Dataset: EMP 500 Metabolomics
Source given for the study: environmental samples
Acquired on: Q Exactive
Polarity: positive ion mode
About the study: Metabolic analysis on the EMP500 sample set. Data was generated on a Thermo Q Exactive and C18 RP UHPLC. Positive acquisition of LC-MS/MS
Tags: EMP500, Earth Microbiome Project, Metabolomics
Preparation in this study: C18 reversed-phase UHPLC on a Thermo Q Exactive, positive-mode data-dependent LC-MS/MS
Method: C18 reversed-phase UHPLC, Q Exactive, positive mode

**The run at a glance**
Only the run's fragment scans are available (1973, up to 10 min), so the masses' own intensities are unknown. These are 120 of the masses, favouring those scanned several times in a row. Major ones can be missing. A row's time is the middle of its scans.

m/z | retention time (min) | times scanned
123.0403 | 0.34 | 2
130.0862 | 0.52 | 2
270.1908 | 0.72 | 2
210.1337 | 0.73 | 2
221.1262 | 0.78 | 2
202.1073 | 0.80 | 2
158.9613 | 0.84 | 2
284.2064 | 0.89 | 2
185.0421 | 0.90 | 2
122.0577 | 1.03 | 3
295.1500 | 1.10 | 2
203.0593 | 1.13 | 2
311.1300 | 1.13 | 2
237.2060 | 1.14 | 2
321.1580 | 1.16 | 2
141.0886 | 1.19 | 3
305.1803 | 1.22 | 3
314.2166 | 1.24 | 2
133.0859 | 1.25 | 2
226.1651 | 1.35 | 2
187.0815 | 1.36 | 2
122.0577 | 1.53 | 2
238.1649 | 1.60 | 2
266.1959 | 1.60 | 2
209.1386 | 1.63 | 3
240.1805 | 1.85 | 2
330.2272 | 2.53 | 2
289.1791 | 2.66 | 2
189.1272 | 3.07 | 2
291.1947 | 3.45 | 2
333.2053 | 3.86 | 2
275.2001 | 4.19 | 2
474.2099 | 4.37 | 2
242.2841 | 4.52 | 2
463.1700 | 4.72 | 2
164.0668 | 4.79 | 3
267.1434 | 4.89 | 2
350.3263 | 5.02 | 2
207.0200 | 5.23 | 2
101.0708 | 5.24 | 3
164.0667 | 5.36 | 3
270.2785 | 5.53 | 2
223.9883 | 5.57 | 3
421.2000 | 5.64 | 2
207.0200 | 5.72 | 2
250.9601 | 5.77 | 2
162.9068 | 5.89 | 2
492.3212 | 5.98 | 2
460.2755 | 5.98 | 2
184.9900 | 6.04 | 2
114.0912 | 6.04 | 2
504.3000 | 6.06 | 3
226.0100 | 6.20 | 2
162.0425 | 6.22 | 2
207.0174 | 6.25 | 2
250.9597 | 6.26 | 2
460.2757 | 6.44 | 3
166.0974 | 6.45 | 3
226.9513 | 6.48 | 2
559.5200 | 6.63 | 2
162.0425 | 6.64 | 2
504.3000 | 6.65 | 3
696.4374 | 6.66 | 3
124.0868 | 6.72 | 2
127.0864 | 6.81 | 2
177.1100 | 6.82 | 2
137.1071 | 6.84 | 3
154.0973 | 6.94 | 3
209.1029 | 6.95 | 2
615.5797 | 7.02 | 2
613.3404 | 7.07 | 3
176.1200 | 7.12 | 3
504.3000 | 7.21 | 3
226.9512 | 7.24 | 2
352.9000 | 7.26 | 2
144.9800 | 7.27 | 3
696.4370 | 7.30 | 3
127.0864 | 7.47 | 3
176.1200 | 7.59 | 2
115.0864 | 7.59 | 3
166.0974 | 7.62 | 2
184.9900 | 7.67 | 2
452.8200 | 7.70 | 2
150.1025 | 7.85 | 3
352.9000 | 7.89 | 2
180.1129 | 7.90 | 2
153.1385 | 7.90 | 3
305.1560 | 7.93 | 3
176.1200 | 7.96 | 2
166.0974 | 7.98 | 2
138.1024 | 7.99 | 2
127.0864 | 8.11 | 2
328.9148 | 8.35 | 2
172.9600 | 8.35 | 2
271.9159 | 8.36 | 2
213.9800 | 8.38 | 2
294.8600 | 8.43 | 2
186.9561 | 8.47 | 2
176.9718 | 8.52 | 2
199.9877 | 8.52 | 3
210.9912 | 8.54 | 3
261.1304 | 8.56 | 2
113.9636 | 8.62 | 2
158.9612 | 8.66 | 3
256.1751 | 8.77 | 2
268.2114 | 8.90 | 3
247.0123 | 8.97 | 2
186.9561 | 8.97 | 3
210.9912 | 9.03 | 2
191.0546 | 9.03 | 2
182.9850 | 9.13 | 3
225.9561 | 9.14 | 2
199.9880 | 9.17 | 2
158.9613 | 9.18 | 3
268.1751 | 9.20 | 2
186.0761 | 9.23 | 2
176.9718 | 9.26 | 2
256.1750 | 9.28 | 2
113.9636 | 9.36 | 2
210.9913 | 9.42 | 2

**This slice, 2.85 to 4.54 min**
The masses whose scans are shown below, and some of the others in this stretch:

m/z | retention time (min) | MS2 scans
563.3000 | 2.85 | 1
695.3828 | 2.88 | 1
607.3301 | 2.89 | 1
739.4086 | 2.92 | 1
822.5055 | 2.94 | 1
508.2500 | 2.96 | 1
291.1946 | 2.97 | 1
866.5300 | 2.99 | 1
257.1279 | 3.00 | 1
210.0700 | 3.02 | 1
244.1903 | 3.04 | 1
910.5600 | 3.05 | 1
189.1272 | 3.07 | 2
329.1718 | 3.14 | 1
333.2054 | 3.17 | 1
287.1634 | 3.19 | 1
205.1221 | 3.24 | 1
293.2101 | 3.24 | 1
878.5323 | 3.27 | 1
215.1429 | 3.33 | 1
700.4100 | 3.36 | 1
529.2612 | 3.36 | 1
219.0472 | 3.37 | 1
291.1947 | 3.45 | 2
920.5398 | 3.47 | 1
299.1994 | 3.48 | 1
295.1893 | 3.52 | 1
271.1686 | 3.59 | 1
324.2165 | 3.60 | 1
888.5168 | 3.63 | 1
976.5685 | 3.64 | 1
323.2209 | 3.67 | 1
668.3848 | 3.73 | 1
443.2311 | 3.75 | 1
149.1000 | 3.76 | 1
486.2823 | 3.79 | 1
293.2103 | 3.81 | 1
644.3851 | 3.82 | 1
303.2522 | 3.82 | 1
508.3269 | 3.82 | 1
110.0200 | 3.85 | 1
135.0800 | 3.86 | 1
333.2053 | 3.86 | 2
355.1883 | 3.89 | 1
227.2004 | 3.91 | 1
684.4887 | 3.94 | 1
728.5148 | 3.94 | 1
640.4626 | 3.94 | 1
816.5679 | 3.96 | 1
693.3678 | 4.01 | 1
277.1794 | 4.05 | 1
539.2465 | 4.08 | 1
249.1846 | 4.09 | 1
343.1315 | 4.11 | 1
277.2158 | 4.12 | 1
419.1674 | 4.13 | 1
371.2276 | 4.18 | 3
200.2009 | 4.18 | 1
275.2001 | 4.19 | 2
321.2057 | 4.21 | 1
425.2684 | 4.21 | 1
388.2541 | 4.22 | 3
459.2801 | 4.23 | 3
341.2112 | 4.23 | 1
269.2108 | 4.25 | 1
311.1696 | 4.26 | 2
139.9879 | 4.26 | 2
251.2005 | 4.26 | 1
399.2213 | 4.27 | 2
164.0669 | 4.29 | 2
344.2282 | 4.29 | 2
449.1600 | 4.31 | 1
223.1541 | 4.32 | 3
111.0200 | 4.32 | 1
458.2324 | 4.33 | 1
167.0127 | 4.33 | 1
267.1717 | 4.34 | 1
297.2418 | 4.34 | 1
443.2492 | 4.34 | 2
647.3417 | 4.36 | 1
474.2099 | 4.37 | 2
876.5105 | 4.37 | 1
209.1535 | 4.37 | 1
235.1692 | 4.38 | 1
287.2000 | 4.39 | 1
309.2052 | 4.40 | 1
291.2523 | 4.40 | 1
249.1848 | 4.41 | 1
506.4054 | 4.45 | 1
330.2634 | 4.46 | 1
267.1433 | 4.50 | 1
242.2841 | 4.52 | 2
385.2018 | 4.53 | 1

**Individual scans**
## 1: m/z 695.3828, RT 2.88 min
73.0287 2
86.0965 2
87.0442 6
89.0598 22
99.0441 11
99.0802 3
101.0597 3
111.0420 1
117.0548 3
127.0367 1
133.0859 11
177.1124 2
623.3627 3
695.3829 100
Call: Best ion formula, uncertain: C31H60NaO15+. Another ion of the same compound would help confirm this. (p = 0.73)

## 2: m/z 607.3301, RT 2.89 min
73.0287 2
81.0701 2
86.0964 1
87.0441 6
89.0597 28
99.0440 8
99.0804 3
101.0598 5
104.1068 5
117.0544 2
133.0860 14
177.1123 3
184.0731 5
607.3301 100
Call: Ion C27H52NaO13+, likely [M+Na]+ of C27H52O13; structure open. Another ion of the same compound would help confirm this. (p = 0.81)

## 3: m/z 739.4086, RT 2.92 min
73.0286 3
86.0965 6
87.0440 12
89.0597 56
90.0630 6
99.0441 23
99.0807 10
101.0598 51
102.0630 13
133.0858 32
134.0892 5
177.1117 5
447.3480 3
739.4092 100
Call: Best ion formula, uncertain: C33H64NaO16+. Another ion of the same compound would help confirm this. (p = 0.75)

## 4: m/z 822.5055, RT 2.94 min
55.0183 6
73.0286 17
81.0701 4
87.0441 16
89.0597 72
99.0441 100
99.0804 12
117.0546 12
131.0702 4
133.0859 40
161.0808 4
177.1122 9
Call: Fragments: 117.0546 C5H9O3+, 99.0804 C6H11O+, 99.0441 C5H7O2+, 89.0597 C4H9O2+, 87.0441 C4H7O2+, 73.0286 C3H5O2+. Ion C37H76NO18+, likely [M+NH4]+ of C37H72O18; structure open. (p = 0.89)

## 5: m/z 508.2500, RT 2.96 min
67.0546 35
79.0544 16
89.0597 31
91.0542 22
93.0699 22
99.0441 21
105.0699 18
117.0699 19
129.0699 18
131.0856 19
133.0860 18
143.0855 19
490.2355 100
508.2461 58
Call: Small ions: 99.0441 C5H7O2+, 93.0699 C7H9+, 91.0542 C7H7+, 89.0597 C4H9O2+, 67.0546 C5H7+. Possible markers: 91.0542 (benzyl or tropylium), 89.0597 (polyethylene glycol unit). No formula scored well. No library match.

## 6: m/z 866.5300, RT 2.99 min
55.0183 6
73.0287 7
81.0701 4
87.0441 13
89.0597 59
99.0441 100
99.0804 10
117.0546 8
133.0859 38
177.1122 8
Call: Peaks explained: 177.1122 C8H17O4+, 117.0546 C5H9O3+, 99.0804 C6H11O+, 99.0441 C5H7O2+, 89.0597 C4H9O2+, 87.0441 C4H7O2+. Ion C39H80NO19+, likely [M+NH4]+ of C39H76O19; structure open. (p = 0.83)

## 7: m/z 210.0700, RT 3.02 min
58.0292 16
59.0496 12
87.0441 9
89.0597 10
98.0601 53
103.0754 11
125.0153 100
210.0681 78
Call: Assigned ions: 125.0153 C7H6Cl+, 98.0601 C5H8NO+. Ion C11H13ClNO+, likely [M+H]+ of C11H12ClNO; structure open. (p = 0.73)

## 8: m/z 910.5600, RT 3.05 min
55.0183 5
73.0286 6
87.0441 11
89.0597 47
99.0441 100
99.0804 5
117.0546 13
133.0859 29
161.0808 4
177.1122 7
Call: Small ions: 117.0546 C5H9O3+, 99.0441 C5H7O2+, 89.0597 C4H9O2+, 87.0441 C4H7O2+, 73.0286 C3H5O2+. Possible markers: 89.0597 (polyethylene glycol unit). No formula scored well. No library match.

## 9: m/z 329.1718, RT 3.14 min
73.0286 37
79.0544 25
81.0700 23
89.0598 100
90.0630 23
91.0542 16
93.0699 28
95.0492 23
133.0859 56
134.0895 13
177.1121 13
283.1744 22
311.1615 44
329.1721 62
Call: Neutral losses: H2O to 311.1615. Best ion formula, uncertain: C18H26NaO4+. A better scan would help confirm this. (p = 0.77)

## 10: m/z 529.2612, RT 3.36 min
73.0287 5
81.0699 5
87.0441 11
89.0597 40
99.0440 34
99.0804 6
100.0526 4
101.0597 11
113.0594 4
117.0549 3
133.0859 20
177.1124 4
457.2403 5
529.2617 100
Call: Ion C24H42NaO11+, likely [M+Na]+ of C24H42O11; structure open. Another ion of the same compound would help confirm this. (p = 0.83)

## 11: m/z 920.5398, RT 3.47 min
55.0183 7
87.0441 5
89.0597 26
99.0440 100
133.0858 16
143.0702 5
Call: Small ions: 89.0597 C4H9O2+, 87.0441 C4H7O2+, 55.0183 C3H3O+. Possible markers: 89.0597 (polyethylene glycol unit). No formula scored well. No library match.

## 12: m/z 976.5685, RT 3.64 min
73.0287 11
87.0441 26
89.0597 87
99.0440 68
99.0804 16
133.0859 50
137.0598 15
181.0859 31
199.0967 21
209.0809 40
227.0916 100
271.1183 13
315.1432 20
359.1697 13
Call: Small ions: 89.0597 C4H9O2+, 87.0441 C4H7O2+, 73.0287 C3H5O2+. Possible markers: 89.0597 (polyethylene glycol unit). No formula scored well. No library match.

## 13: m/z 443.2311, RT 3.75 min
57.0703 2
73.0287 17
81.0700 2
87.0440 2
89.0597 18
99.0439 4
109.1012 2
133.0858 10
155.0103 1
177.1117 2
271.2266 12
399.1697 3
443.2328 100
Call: Small ions: 109.1012 C8H13+, 89.0597 C4H9O2+, 87.0440 C4H7O2+, 81.0700 C6H9+, 73.0287 C3H5O2+. Possible markers: 89.0597 (polyethylene glycol unit). Tentative formulas, best first: C20H35N4O5S+ 0.08. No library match.

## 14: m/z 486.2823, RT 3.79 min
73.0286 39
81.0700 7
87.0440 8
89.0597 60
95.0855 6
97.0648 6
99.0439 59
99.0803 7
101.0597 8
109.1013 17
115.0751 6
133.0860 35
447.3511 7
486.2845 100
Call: Best ion formula, uncertain: C26H41NNaO6+. Another ion of the same compound would help confirm this. (p = 0.58)

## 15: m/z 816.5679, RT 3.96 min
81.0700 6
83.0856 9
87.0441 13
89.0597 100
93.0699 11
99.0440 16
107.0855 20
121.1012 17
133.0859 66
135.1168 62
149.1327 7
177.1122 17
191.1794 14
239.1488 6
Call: Small ions: 135.1168 C10H15+, 121.1012 C9H13+, 107.0855 C8H11+, 89.0597 C4H9O2+, 87.0441 C4H7O2+. Possible markers: 89.0597 (polyethylene glycol unit). No formula scored well. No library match.

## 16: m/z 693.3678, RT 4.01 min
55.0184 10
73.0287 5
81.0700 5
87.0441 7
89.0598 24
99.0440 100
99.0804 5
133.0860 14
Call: Fragments: 99.0440 C5H7O2+, 89.0598 C4H9O2+, 87.0441 C4H7O2+, 55.0184 C3H3O+. Best ion formula, uncertain: C33H57O15+. (p = 0.60).
Possible structures for C33H56O15 [M+H]+ (probability):
- C=CC(=O)OCCOCCOCCOCC(CC)(COCCOCCOCCOC(=O)C=C)COCCOCCOCCOC(=O)C=C (0.15)
- C=CC(=O)OCCOCCOCCOCC(CC)(COCCOCCOCC)COCCOCCOC(COC(=O)C=C)OC(=O)C=C (0.09)
- C=CC(=O)OCCOCCOC(C)COC(CC)(OCC(C)OCCOCCOC(=O)C=C)OCC(C)OCCOCCOC(=O)C=C (0.07)
- none of these (0.69)

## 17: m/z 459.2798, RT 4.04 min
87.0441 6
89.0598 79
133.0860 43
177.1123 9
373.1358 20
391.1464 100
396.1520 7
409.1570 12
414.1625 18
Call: Assigned product ions: 177.1123 C8H17O4+, 89.0598 C4H9O2+, 87.0441 C4H7O2+. Best ion formula, uncertain: C20H43O11+. Much of the strong signal is not assigned to this ion.

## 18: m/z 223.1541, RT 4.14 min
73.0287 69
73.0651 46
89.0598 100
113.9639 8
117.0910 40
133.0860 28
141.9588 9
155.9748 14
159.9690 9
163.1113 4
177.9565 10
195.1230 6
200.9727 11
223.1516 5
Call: Tentatively 3,6,9,12-Tetraoxatetradecan-1-ol, CCOCCOCCOCCOCCO or a related isomer (C10H22O5, [M+H]+). (p = 0.51). Class: Organooxygen compounds.
Possible structures for C10H22O5 [M+H]+ (probability):
- 3,6,9,12-Tetraoxatetradecan-1-ol, CCOCCOCCOCCOCCO (0.44)
- none of these (0.56)

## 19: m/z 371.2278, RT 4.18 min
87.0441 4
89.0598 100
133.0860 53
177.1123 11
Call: Fragment formulas: 177.1123 C8H17O4+, 89.0598 C4H9O2+, 87.0441 C4H7O2+. [M+H]+ of C16H34O9, probably Octaethylene glycol, OCCOCCOCCOCCOCCOCCOCCOCCO. (p = 0.74). Class: Organooxygen compounds.
Possible structures for C16H34O9 [M+H]+ (probability):
- Octaethylene glycol, OCCOCCOCCOCCOCCOCCOCCOCCO (0.74)
- none of these (0.26)

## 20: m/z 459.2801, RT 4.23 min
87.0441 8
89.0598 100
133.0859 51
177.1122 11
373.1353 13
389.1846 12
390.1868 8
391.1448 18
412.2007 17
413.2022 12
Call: Fragment formulas: 177.1122 C8H17O4+, 89.0598 C4H9O2+. Tentatively decaethylene glycol, OCCOCCOCCOCCOCCOCCOCCOCCOCCOCCO (C20H42O11, [M+H]+). (p = 0.64). Class: Organooxygen compounds.
Possible structures for C20H42O11 [M+H]+ (probability):
- decaethylene glycol, OCCOCCOCCOCCOCCOCCOCCOCCOCCOCCO (0.64)
- none of these (0.36)

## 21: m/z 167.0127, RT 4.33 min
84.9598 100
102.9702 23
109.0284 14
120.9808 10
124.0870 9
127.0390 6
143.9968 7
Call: Likely calcium adduct ion: CaC5H7N2O2+. (p = 0.61)

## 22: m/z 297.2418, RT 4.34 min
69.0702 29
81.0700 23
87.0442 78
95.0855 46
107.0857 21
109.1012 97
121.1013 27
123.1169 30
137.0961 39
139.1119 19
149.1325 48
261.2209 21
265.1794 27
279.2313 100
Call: Assigned ions: 279.2313 C18H31O2+, 149.1325 C11H17+, 109.1012 C8H13+, 87.0442 C4H7O2+. Ion formula C18H33O3+; adduct and structure open. (p = 1.00)

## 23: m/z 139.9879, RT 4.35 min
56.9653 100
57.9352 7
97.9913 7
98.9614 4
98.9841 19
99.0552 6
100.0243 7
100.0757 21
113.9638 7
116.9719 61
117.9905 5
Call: Reads as inorganic or metal-containing ion. (p = 0.80)

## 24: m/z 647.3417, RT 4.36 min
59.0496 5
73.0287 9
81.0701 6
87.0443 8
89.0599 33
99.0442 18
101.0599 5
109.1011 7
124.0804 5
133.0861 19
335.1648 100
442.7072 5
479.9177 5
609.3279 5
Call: Tentative formulas, best first: C35H51O11+ 0.58. If right, neutral C35H50O11, [M+H]+. Assuming C35H51O11+: assigned ions: 335.1648 C22H23O3+, 99.0442 C5H7O2+, 89.0599 C4H9O2+, 73.0287 C3H5O2+. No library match.

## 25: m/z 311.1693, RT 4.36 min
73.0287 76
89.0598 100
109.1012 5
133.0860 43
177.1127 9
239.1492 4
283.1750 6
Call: Fragment formulas: 89.0598 C4H9O2+, 73.0287 C3H5O2+. Ion C13H27O8+, likely [M+H]+ of C13H26O8; structure open. (p = 0.97). Class: Carboxylic acids and derivatives.
Possible structures for C13H26O8 [M+H]+ (probability):
- O=COCCOCCOCCOCCOCCOCCO (0.58)
- O=C(O)CCOCCOCCOCCOCCOCCO (0.03)
- none of these (0.39)

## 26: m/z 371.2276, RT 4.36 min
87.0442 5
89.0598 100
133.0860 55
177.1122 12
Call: Peaks explained: 177.1122 C8H17O4+, 89.0598 C4H9O2+, 87.0442 C4H7O2+. [M+H]+ of C16H34O9, probably Octaethylene glycol, OCCOCCOCCOCCOCCOCCOCCOCCO. (p = 0.74). Class: Organooxygen compounds.
Possible structures for C16H34O9 [M+H]+ (probability):
- Octaethylene glycol, OCCOCCOCCOCCOCCOCCOCCOCCO (0.74)
- none of these (0.26)

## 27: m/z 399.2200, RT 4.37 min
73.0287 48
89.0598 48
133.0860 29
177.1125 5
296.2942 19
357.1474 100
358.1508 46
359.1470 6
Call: Fragments: 177.1125 C8H17O4+, 89.0598 C4H9O2+, 73.0287 C3H5O2+. Ion C17H35O10+, likely [M+H]+ of C17H34O10; structure open. Much of the strong signal is not assigned to this ion.

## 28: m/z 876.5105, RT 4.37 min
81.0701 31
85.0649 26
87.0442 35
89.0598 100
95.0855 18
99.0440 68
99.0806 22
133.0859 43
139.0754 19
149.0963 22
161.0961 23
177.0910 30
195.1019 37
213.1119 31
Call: Small ions: 149.0963 C10H13O+, 89.0598 C4H9O2+, 87.0442 C4H7O2+, 85.0649 C5H9O+, 81.0701 C6H9+. Possible markers: 89.0598 (polyethylene glycol unit). No formula scored well. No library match.

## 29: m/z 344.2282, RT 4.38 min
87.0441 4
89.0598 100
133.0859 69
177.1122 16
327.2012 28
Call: Assigned product ions: 327.2012 C14H31O8+, 177.1122 C8H17O4+, 89.0598 C4H9O2+, 87.0441 C4H7O2+. [M+NH4]+ of C14H30O8: heptaethylene glycol, OCCOCCOCCOCCOCCOCCOCCO. (p = 0.96). Class: Organooxygen compounds.
Possible structures for C14H30O8 [M+NH4]+ (probability):
- heptaethylene glycol, OCCOCCOCCOCCOCCOCCOCCO (0.96)
- none of these (0.04)

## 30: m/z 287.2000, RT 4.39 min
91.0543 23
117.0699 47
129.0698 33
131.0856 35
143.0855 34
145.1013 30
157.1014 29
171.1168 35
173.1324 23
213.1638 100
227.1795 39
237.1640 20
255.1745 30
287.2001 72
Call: Peaks explained: 227.1795 C17H23+, 213.1638 C16H21+, 117.0699 C9H9+. Ion formula C19H27O2+; adduct and structure open. (p = 1.00)

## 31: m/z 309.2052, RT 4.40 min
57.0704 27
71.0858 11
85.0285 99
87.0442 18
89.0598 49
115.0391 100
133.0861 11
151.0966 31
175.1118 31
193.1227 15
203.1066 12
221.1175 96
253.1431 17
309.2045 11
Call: Fragments: 221.1175 C13H17O3+, 115.0391 C5H7O3+, 85.0285 C4H5O2+. Ion formula C18H29O4+; adduct and structure open. (p = 0.99)

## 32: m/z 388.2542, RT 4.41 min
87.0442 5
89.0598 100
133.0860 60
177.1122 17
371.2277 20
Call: Assigned ions: 371.2277 C16H35O9+, 177.1122 C8H17O4+, 89.0598 C4H9O2+, 87.0442 C4H7O2+. [M+NH4]+ of C16H34O9: Octaethylene glycol, OCCOCCOCCOCCOCCOCCOCCOCCO. (p = 0.91). Class: Organooxygen compounds.
Possible structures for C16H34O9 [M+NH4]+ (probability):
- Octaethylene glycol, OCCOCCOCCOCCOCCOCCOCCOCCO (0.91)
- none of these (0.09)

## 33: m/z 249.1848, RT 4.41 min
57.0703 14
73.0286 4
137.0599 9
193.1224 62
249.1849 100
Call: Ion formula C16H25O2+; adduct and structure open. (p = 1.00)

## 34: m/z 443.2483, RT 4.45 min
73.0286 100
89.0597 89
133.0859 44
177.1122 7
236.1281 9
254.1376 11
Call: Fragments: 177.1122 C8H17O4+, 89.0597 C4H9O2+, 73.0286 C3H5O2+. Ion C19H39O11+, likely [M+H]+ of C19H38O11; structure open. (p = 0.76).
Possible structures for C19H38O11 [M+H]+ (probability):
- O=COCCOCCOCCOCCOCCOCCOCCOCCOCCO (in silico) (0.17)
- O=C(O)CCOCCOCCOCCOCCOCCOCCOCCOCCO (0.05)
- none of these (0.78)

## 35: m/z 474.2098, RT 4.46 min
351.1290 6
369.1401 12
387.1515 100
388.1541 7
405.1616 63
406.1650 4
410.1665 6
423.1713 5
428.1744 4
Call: Tentative formulas, best first: C18H37NO11P+ 0.20. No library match.

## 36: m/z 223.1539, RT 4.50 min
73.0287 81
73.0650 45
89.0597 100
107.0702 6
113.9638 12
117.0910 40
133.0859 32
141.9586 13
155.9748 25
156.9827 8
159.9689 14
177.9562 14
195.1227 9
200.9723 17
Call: Tentatively 3,6,9,12-Tetraoxatetradecan-1-ol, CCOCCOCCOCCOCCO (C10H22O5, [M+H]+). (p = 0.65). Class: Organooxygen compounds. A better scan would help confirm this.
Possible structures for C10H22O5 [M+H]+ (probability):
- 3,6,9,12-Tetraoxatetradecan-1-ol, CCOCCOCCOCCOCCO (0.65)
- none of these (0.35)

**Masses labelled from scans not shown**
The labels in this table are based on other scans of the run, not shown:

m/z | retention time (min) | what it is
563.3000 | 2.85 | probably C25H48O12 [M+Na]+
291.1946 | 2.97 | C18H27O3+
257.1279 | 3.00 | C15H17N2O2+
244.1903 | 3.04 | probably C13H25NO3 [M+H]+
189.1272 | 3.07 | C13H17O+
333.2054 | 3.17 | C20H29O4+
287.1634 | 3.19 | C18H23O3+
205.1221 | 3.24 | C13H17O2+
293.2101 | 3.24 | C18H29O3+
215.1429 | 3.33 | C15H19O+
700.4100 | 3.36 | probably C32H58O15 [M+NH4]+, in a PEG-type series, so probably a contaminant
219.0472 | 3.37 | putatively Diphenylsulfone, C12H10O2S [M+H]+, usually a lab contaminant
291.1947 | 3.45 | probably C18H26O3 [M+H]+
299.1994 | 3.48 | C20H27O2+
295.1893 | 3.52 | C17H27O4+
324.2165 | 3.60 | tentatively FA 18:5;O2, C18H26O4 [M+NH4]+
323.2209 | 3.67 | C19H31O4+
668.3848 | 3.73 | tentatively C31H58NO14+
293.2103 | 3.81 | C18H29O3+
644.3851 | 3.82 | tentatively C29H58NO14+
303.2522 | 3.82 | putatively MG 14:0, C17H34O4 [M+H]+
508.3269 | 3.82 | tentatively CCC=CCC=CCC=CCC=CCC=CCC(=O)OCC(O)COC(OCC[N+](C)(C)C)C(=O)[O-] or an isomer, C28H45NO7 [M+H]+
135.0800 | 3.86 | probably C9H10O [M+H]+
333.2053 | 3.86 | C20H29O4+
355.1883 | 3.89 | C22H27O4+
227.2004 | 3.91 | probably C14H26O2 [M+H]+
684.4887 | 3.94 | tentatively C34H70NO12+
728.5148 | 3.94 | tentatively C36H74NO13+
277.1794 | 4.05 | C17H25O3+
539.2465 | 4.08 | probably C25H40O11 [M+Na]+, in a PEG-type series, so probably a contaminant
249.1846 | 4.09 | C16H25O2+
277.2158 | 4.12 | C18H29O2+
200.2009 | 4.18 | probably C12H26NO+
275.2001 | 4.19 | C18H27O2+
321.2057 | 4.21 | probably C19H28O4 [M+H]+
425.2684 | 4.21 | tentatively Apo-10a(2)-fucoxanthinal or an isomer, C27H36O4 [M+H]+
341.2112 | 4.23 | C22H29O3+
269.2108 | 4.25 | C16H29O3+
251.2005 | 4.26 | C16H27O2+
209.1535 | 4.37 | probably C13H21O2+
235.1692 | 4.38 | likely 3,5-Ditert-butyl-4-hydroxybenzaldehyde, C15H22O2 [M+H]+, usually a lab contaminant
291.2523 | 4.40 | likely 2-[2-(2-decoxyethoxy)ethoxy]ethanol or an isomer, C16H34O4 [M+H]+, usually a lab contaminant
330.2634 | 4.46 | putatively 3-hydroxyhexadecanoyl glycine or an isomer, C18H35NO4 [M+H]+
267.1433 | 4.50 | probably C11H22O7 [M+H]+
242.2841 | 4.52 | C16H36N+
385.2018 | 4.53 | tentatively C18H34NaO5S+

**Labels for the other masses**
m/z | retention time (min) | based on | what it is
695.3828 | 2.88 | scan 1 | tentatively C31H60NaO15+
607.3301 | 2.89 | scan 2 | probably C27H52O13 [M+Na]+
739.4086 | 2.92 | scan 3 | tentatively C33H64NaO16+
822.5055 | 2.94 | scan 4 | probably C37H72O18 [M+NH4]+, in a PEG-type series, so probably a contaminant
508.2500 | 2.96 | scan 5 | no label
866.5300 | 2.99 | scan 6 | probably C39H76O19 [M+NH4]+, in a PEG-type series, so probably a contaminant
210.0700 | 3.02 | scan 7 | probably C11H12ClNO [M+H]+
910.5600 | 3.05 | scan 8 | no label
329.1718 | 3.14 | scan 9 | tentatively C18H26NaO4+
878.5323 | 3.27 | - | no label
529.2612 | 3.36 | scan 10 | probably C24H42O11 [M+Na]+
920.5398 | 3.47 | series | likely a PEG-type polymer or detergent, one of a series 44.026 Da apart in neutral mass
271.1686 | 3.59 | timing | probably [M+H-2H2O]+ of the molecule that gives 324.2165 (tentatively FA 18:5;O2)
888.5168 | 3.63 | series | likely a PEG-type polymer or detergent, one of a series 44.026 Da apart in neutral mass
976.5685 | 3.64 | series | likely a PEG-type polymer or detergent, one of a series 44.026 Da apart in neutral mass
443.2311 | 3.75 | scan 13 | no label
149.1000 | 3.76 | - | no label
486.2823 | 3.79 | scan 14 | tentatively C26H41NNaO6+
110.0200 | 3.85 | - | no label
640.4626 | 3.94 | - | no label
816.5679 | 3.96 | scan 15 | no label
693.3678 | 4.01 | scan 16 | tentatively C33H57O15+
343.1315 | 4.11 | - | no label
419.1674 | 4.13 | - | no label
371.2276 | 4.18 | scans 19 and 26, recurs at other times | likely Octaethylene glycol, C16H34O9 [M+H]+, usually a lab contaminant (perhaps background, or a peak's tail)
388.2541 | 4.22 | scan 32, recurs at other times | Octaethylene glycol, C16H34O9 [M+NH4]+, usually a lab contaminant (perhaps background, or a peak's tail)
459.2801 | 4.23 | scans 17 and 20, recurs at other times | tentatively decaethylene glycol, C20H42O11 [M+H]+, usually a lab contaminant (perhaps background, or a peak's tail)
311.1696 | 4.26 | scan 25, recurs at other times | probably C13H26O8 [M+H]+ (perhaps background, or a peak's tail)
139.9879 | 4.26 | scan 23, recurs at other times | probably an inorganic or metal-containing ion (perhaps background, or a peak's tail)
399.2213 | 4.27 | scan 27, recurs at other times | probably C17H34O10 [M+H]+ (the spectrum may be mixed) (perhaps background, or a peak's tail)
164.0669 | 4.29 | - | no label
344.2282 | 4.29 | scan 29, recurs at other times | heptaethylene glycol, C14H30O8 [M+NH4]+, usually a lab contaminant (perhaps background, or a peak's tail)
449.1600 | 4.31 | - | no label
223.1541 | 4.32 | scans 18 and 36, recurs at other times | tentatively 3,6,9,12-Tetraoxatetradecan-1-ol or an isomer, C10H22O5 [M+H]+, usually a lab contaminant (perhaps background, or a peak's tail)
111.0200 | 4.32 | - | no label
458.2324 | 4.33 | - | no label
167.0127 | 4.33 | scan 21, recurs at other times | probably a calcium adduct ion (perhaps background, or a peak's tail)
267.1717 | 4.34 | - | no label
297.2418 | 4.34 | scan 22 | C18H33O3+
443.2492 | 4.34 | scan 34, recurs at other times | probably C19H38O11 [M+H]+ (perhaps background, or a peak's tail)
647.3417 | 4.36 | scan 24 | no label
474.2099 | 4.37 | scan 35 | no label
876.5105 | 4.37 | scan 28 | no label
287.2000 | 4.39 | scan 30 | C19H27O2+
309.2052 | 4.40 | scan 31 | C18H29O4+
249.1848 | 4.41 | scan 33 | C16H25O2+
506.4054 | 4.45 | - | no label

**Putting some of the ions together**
- At 3.60 min, 2 masses probably come from one molecule, tentatively FA 18:5;O2 (C18H26O4): 324.2165 [M+NH4]+ and 271.1686 [M+H-2H2O]+.